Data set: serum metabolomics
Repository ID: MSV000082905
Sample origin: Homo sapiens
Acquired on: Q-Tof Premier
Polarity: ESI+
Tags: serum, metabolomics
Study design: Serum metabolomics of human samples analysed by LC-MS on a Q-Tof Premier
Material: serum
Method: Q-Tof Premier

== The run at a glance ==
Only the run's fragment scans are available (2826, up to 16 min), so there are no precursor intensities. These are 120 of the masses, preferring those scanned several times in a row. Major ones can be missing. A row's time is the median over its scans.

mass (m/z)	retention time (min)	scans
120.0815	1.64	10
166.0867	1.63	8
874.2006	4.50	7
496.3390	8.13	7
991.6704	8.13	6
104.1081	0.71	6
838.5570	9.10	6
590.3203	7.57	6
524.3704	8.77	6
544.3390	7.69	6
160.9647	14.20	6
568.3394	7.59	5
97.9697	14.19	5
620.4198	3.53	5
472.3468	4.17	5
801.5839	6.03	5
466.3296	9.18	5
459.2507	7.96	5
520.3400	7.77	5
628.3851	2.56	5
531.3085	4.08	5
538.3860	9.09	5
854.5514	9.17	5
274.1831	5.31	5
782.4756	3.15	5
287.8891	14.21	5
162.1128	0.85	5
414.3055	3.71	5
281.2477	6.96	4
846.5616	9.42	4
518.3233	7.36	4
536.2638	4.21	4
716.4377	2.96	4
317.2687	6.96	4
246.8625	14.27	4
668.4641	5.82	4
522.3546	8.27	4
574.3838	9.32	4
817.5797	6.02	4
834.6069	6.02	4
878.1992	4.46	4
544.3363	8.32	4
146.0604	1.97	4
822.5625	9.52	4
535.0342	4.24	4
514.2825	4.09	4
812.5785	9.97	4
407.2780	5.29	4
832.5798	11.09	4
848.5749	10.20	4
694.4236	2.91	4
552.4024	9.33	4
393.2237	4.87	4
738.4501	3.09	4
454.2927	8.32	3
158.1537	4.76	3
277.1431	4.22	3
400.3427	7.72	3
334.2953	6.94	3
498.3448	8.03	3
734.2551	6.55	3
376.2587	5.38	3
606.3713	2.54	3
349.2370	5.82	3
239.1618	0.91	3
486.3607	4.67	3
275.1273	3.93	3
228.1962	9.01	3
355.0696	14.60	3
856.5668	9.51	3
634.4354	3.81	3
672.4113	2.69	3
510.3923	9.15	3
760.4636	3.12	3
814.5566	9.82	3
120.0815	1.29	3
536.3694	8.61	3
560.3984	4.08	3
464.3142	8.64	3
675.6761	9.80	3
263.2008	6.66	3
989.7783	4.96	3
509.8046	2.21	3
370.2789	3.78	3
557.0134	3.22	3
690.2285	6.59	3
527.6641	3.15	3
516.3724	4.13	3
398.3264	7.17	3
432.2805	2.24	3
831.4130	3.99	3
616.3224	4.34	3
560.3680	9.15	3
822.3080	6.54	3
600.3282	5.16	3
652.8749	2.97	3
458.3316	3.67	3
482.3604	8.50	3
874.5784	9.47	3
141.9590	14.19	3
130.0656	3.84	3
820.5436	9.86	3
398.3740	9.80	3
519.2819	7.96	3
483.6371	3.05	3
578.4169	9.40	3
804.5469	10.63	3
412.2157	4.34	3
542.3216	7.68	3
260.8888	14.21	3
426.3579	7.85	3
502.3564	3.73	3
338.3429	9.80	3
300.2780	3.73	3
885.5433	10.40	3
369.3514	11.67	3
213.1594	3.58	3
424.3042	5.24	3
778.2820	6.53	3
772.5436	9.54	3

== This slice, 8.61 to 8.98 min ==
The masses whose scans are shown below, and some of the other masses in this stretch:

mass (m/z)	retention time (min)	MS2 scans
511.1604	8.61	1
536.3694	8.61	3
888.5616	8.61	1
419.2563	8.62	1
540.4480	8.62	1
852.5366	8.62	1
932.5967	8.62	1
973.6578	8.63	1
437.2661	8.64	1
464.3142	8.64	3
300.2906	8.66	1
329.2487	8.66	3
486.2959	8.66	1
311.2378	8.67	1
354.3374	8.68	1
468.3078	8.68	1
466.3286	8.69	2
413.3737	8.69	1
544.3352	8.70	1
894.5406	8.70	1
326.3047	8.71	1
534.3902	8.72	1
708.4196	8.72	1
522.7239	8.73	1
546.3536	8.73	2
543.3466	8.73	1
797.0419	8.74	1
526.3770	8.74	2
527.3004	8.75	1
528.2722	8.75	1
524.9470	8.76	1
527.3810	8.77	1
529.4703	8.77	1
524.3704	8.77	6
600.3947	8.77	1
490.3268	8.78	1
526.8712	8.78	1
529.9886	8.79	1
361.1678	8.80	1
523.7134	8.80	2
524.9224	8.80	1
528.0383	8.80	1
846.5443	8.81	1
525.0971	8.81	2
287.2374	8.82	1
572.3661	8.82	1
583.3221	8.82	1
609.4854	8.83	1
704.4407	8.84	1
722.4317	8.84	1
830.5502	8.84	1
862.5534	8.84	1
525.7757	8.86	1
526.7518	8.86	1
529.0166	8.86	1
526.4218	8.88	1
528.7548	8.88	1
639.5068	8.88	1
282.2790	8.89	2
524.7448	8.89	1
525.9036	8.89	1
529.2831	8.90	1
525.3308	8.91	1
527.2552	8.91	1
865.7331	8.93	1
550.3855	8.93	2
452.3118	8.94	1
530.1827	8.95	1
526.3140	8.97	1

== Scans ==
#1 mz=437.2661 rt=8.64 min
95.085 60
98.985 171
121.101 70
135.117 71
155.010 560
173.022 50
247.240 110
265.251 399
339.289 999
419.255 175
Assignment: Ion formula probably C21H42O7P+. Another ion of the same compound would help confirm this. Estimated probability 0.88.
Peaks:
  95.085 C7H11+
  98.985 H4O4P+
  121.101 C9H13+
  135.117 C10H15+
  155.010 C3H8O5P+
  173.022 C3H10O6P+
  339.289 C21H39O3+
  419.255 C21H40O6P+

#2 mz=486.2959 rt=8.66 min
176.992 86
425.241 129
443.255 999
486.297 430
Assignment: Likely the lipid LPE O-18:2 (C23H46NO6P, [M+Na]+). Estimated probability 0.89.
Peaks:
  176.992 C3H7NaO5P+
  425.241 C21H39NaO5P+
  443.255 C21H41NaO6P+
  486.297 precursor

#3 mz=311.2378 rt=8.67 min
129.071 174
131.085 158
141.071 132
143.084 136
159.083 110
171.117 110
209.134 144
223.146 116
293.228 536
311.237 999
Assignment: Ion formula probably C22H31O+. Estimated probability 0.53.
Peaks:
  129.071 C10H9+
  131.085 C10H11+
  141.071 C11H9+
  171.117 C13H15+
  209.134 C16H17+
  293.228 C22H29+
  311.237 precursor

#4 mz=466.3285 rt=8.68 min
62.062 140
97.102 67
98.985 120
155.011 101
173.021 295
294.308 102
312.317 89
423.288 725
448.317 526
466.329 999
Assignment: Ion C23H49NO6P+, likely [M+H]+ of C23H48NO6P; structure open. Estimated probability 0.94. Class: Glycerophospholipids.
Peaks:
  97.102 C7H13+
  98.985 H4O4P+
  155.011 C3H8O5P+
  173.021 C3H10O6P+
  423.288 C21H44O6P+
  448.317 C23H47NO5P+
  466.329 precursor

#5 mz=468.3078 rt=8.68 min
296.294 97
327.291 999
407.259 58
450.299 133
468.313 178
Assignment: LPE 17:0, C22H46NO7P, [M+H]+; lysophosphatidylethanolamine by its class-specific fragments. Branching and the place of the chain on the backbone are not determined.
Peaks:
  296.294 C19H38NO+
  327.291 C20H39O3+
  407.259 C20H40O6P+
  450.299 C22H45NO6P+
  468.313 precursor

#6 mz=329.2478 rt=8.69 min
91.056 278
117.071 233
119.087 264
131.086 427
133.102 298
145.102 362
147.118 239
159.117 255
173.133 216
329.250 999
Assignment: Ion formula C22H33O2+; adduct and structure open. Estimated probability 1.00.
Peaks:
  91.056 C7H7+
  117.071 C9H9+
  119.087 C9H11+
  131.086 C10H11+
  133.102 C10H13+
  145.102 C11H13+
  147.118 C11H15+
  159.117 C12H15+
  173.133 C13H17+
  329.250 precursor

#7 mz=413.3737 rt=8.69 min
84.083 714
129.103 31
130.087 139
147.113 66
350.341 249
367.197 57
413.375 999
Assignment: Lys-C18:0, C24H48N2O3, [M+H]+, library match (level 2). SMILES CCCCCCCCCCCCCCCCCC(=O)NC(CCCCN)C(=O)O Branching and double-bond position are not determined by this spectrum.
Peaks:
  129.103 C6H13N2O+
  130.087 C6H12NO2+
  147.113 C6H15N2O2+
  350.341 C23H44NO+
  413.375 precursor

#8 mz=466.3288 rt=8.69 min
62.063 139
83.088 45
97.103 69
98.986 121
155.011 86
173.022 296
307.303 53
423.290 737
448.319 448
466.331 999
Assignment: Ion C23H49NO6P+, likely [M+H]+ of C23H48NO6P; structure open. Estimated probability 0.94. Class: Glycerophospholipids.
Peaks:
  155.011 C3H8O5P+
  173.022 C3H10O6P+
  307.303 C21H39O+
  423.290 C21H44O6P+
  448.319 C23H47NO5P+
  466.331 precursor

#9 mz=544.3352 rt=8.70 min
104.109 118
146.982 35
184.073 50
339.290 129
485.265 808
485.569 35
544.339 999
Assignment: Ion C26H52NNaO7P+, likely [M+Na]+ of C26H52NO7P; structure open. Estimated probability 0.93. Class: Glycerophospholipids.
Peaks:
  146.982 C2H5NaO4P+
  485.265 C23H43NaO7P+
  544.339 precursor

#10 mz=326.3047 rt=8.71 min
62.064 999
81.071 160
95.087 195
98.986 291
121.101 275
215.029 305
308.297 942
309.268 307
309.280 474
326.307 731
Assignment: Ion formula C20H40NO2+; adduct and structure open.

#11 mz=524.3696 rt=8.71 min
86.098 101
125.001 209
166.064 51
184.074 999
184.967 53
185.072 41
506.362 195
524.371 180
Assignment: Ion formula C26H55NO7P+; adduct and structure open. Estimated probability 1.00. Class: Glycerophospholipids.
Peaks:
  86.098 C5H12N+
  125.001 C2H6O4P+
  166.064 C5H13NO3P+
  184.074 C5H15NO4P+
  506.362 C26H53NO6P+
  524.371 precursor

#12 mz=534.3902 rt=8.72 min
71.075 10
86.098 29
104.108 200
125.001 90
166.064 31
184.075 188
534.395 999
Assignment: Ion C28H57NO6P+, likely [M+H]+ of C28H56NO6P; structure open. Estimated probability 0.95. Class: Glycerophospholipids.
Peaks:
  86.098 C5H12N+
  104.108 C5H14NO+
  125.001 C2H6O4P+
  534.395 precursor

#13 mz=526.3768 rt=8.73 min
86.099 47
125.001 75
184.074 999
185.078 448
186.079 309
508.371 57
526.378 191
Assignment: Ion formula probably C26H55NO7P+. What was isolated is the M+2 isotope of that ion. Estimated probability 0.76.

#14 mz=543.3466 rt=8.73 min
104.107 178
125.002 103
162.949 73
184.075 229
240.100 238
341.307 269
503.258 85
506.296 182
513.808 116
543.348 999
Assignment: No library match. No confident formula. Low-mass fragments fit 104.107 C5H14NO+. Commonly read as 104.107 (choline), though other structures fit.

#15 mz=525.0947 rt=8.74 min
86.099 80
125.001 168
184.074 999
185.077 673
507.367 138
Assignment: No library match. Formula candidates: C19H22N2NaO14+, score 0.08.

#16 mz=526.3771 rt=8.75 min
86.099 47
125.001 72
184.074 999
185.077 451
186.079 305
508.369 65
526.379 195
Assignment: Ion formula probably C26H55NO7P+. What was isolated is the M+2 isotope of that ion. Estimated probability 0.82.

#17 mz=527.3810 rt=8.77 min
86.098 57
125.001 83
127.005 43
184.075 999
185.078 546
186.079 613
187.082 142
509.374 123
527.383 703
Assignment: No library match. Formula candidates: C25H56N2O7P+, score 0.35; C30H52N2NaO4+, score 0.11. Precursor loses H2O to 509.374. Low-mass fragments fit 86.098 C5H12N+.

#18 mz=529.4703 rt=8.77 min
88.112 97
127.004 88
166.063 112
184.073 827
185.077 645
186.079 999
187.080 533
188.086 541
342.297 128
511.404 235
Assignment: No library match. No confident formula. Low-mass fragments fit 88.112 C5H14N+.

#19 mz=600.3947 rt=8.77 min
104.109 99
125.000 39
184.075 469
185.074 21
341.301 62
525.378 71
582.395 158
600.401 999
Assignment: Tentatively the lipid LPC 24:4 (C32H58NO7P, [M+H]+). Estimated probability 0.68.
Peaks:
  104.109 C5H14NO+
  125.000 C2H6O4P+
  582.395 C32H57NO6P+
  600.401 precursor

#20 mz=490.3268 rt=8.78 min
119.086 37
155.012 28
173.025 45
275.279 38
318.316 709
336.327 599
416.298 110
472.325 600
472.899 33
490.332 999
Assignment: Formula only (level 4): C25H48NO6P, [M+H]+.
Peaks:
  119.086 C9H11+
  318.316 C22H40N+
  336.327 C22H42NO+
  472.325 C25H47NO5P+
  490.332 precursor

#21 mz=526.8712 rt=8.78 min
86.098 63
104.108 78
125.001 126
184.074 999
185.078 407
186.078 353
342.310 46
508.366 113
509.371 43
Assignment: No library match. No confident formula. Low-mass fragments fit 104.108 C5H14NO+, 86.098 C5H12N+.

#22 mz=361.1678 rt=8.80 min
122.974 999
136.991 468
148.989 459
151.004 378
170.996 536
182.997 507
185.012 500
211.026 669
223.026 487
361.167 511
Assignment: Likely metal adduct ion. Estimated probability 0.51.

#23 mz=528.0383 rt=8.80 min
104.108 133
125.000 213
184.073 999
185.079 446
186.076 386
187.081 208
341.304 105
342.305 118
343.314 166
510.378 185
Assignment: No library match. No confident formula. Low-mass fragments fit 104.108 C5H14NO+.

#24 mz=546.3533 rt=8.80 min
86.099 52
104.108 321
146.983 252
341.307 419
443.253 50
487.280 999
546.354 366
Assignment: Lipid LPC 18:0 (C26H54NO7P, [M+Na]+), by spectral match. The spectrum gives chain length, not branching or attachment site. Compound class: lysophosphatidylcholine.
Peaks:
  104.108 C5H14NO+
  146.983 C2H5NaO4P+
  341.307 C21H41O3+
  443.253 C21H41NaO6P+
  487.280 C23H45NaO7P+
  546.354 precursor

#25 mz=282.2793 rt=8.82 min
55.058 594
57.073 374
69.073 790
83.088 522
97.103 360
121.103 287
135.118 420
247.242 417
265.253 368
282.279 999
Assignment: Ion formula C18H36NO+; adduct and structure open. A better scan would help confirm this. Much of the strong signal is not assigned to this ion.

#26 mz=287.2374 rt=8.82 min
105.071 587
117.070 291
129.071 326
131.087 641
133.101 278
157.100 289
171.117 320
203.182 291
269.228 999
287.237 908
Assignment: Ion formula C20H31O+; adduct and structure open. Estimated probability 1.00. Class: Fatty Acyls.
Peaks:
  105.071 C8H9+
  117.070 C9H9+
  129.071 C10H9+
  131.087 C10H11+
  133.101 C10H13+
  171.117 C13H15+
  203.182 C15H23+
  269.228 C20H29+
  287.237 precursor

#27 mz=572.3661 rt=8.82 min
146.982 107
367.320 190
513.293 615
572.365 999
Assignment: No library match. Formula candidates: C28H56NNaO7P+, score 0.18. Precursor loses C3H9N to 513.293.

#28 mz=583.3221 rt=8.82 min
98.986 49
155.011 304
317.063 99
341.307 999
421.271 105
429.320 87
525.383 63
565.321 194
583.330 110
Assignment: Likely the lipid LPI 18:0 (C27H53O12P, [M+H-H2O]+). Estimated probability 0.76.
Peaks:
  98.986 H4O4P+
  155.011 C3H8O5P+
  341.307 C21H41O3+
  421.271 C21H42O6P+
  429.320 C24H45O6+
  565.321 C27H50O10P+
  583.330 precursor

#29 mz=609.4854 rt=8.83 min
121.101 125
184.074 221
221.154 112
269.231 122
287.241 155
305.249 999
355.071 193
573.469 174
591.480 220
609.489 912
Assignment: Ion formula probably C40H65O4+. Estimated probability 0.53.
Peaks:
  121.101 C9H13+
  221.154 C14H21O2+
  305.249 C20H33O2+
  573.469 C40H61O2+
  591.480 C40H63O3+
  609.489 precursor

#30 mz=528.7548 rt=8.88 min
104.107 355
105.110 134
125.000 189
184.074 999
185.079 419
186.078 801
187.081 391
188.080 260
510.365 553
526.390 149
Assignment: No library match. No confident formula. Low-mass fragments fit 104.107 C5H14NO+. Commonly read as 104.107 (choline), though other structures fit.

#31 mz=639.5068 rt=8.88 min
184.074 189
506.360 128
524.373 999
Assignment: Tentatively the lipid PC O-25:0 (C33H68NO7P, [M+NH4]+). Estimated probability 0.68.
Peaks:
  184.074 C5H15NO4P+
  524.373 C26H55NO7P+

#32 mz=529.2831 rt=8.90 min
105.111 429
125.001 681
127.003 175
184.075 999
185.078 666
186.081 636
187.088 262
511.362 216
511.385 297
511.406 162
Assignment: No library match. No confident formula. Low-mass fragments fit 127.003 C5H3O4+.

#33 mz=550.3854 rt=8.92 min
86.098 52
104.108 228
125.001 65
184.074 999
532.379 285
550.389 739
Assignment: Lipid: LPC 20:1 (C28H56NO7P, [M+H]+).
Peaks:
  86.098 C5H12N+
  104.108 C5H14NO+
  125.001 C2H6O4P+
  184.074 C5H15NO4P+
  532.379 C28H55NO6P+
  550.389 precursor

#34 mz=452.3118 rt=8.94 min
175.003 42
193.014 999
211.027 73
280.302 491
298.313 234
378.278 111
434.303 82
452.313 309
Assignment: Ion formula probably C22H47NO6P+. A better scan would help confirm this.

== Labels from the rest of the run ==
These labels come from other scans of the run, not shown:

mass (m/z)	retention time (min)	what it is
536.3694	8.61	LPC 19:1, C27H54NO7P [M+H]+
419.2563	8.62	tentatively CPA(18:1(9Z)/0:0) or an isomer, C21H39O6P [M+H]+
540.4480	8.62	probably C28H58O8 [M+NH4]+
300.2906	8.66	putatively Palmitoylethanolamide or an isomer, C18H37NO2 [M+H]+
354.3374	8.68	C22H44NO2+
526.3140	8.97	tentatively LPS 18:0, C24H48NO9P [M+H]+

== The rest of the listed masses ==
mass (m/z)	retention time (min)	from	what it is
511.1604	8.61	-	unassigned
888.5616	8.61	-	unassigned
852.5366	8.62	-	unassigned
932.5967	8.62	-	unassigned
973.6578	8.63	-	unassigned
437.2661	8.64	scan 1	tentatively C21H42O7P+
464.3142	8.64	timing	probably [M+H]+ of the molecule that gives 486.2959 (likely LPE O-18:2)
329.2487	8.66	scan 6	C22H33O2+
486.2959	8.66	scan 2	likely LPE O-18:2, C23H46NO6P [M+Na]+
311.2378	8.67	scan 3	tentatively C22H31O+
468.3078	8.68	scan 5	LPE 17:0, C22H46NO7P [M+H]+
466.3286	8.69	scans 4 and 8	probably C23H48NO6P [M+H]+
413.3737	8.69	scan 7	putatively Lys-C18:0 or an isomer, C24H48N2O3 [M+H]+
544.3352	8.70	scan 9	probably C26H52NO7P [M+Na]+
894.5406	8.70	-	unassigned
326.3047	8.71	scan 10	probably C20H40NO2+
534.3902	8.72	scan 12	probably C28H56NO6P [M+H]+
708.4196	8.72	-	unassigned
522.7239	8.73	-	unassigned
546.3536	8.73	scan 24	putatively LPC 18:0, C26H54NO7P [M+Na]+
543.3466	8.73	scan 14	unassigned
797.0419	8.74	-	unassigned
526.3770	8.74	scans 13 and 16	perhaps an isotope peak of C26H55NO7P+
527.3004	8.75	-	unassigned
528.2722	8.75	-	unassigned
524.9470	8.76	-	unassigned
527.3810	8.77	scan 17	unassigned
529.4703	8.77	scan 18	unassigned
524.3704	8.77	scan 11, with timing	probably [M+H]+ of the molecule that gives 546.3536 (putatively LPC 18:0)
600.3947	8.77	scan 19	tentatively LPC 24:4, C32H58NO7P [M+H]+
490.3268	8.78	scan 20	probably C25H48NO6P [M+H]+
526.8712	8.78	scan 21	unassigned
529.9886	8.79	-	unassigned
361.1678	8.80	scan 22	probably a metal adduct ion
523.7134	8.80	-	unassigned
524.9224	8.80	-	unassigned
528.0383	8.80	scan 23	unassigned
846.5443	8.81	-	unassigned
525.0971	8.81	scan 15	unassigned
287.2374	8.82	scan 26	C20H31O+
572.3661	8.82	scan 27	unassigned
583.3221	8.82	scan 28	likely LPI 18:0, C27H53O12P [M+H-H2O]+
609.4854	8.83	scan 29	tentatively C40H65O4+
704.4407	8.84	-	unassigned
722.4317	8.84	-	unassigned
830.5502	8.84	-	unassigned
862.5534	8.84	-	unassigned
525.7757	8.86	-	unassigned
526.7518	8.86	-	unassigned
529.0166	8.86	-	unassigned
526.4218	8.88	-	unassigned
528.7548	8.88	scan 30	unassigned
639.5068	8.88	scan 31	tentatively PC O-25:0, C33H68NO7P [M+NH4]+
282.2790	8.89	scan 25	probably C18H36NO+ (the spectrum may be mixed)
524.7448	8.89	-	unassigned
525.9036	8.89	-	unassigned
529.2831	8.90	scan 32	unassigned
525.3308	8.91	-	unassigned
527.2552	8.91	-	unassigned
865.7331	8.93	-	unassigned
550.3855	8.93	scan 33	LPC 20:1, C28H56NO7P [M+H]+
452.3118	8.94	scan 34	tentatively C22H47NO6P+
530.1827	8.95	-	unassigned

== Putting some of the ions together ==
- At 8.66 min, 2 masses probably come from one molecule, likely LPE O-18:2 (C23H46NO6P): 486.2959 [M+Na]+ and 464.3142 [M+H]+.
- At 8.73 min, 2 masses probably come from one molecule, putatively LPC 18:0 (C26H54NO7P): 546.3536 [M+Na]+ and 524.3704 [M+H]+.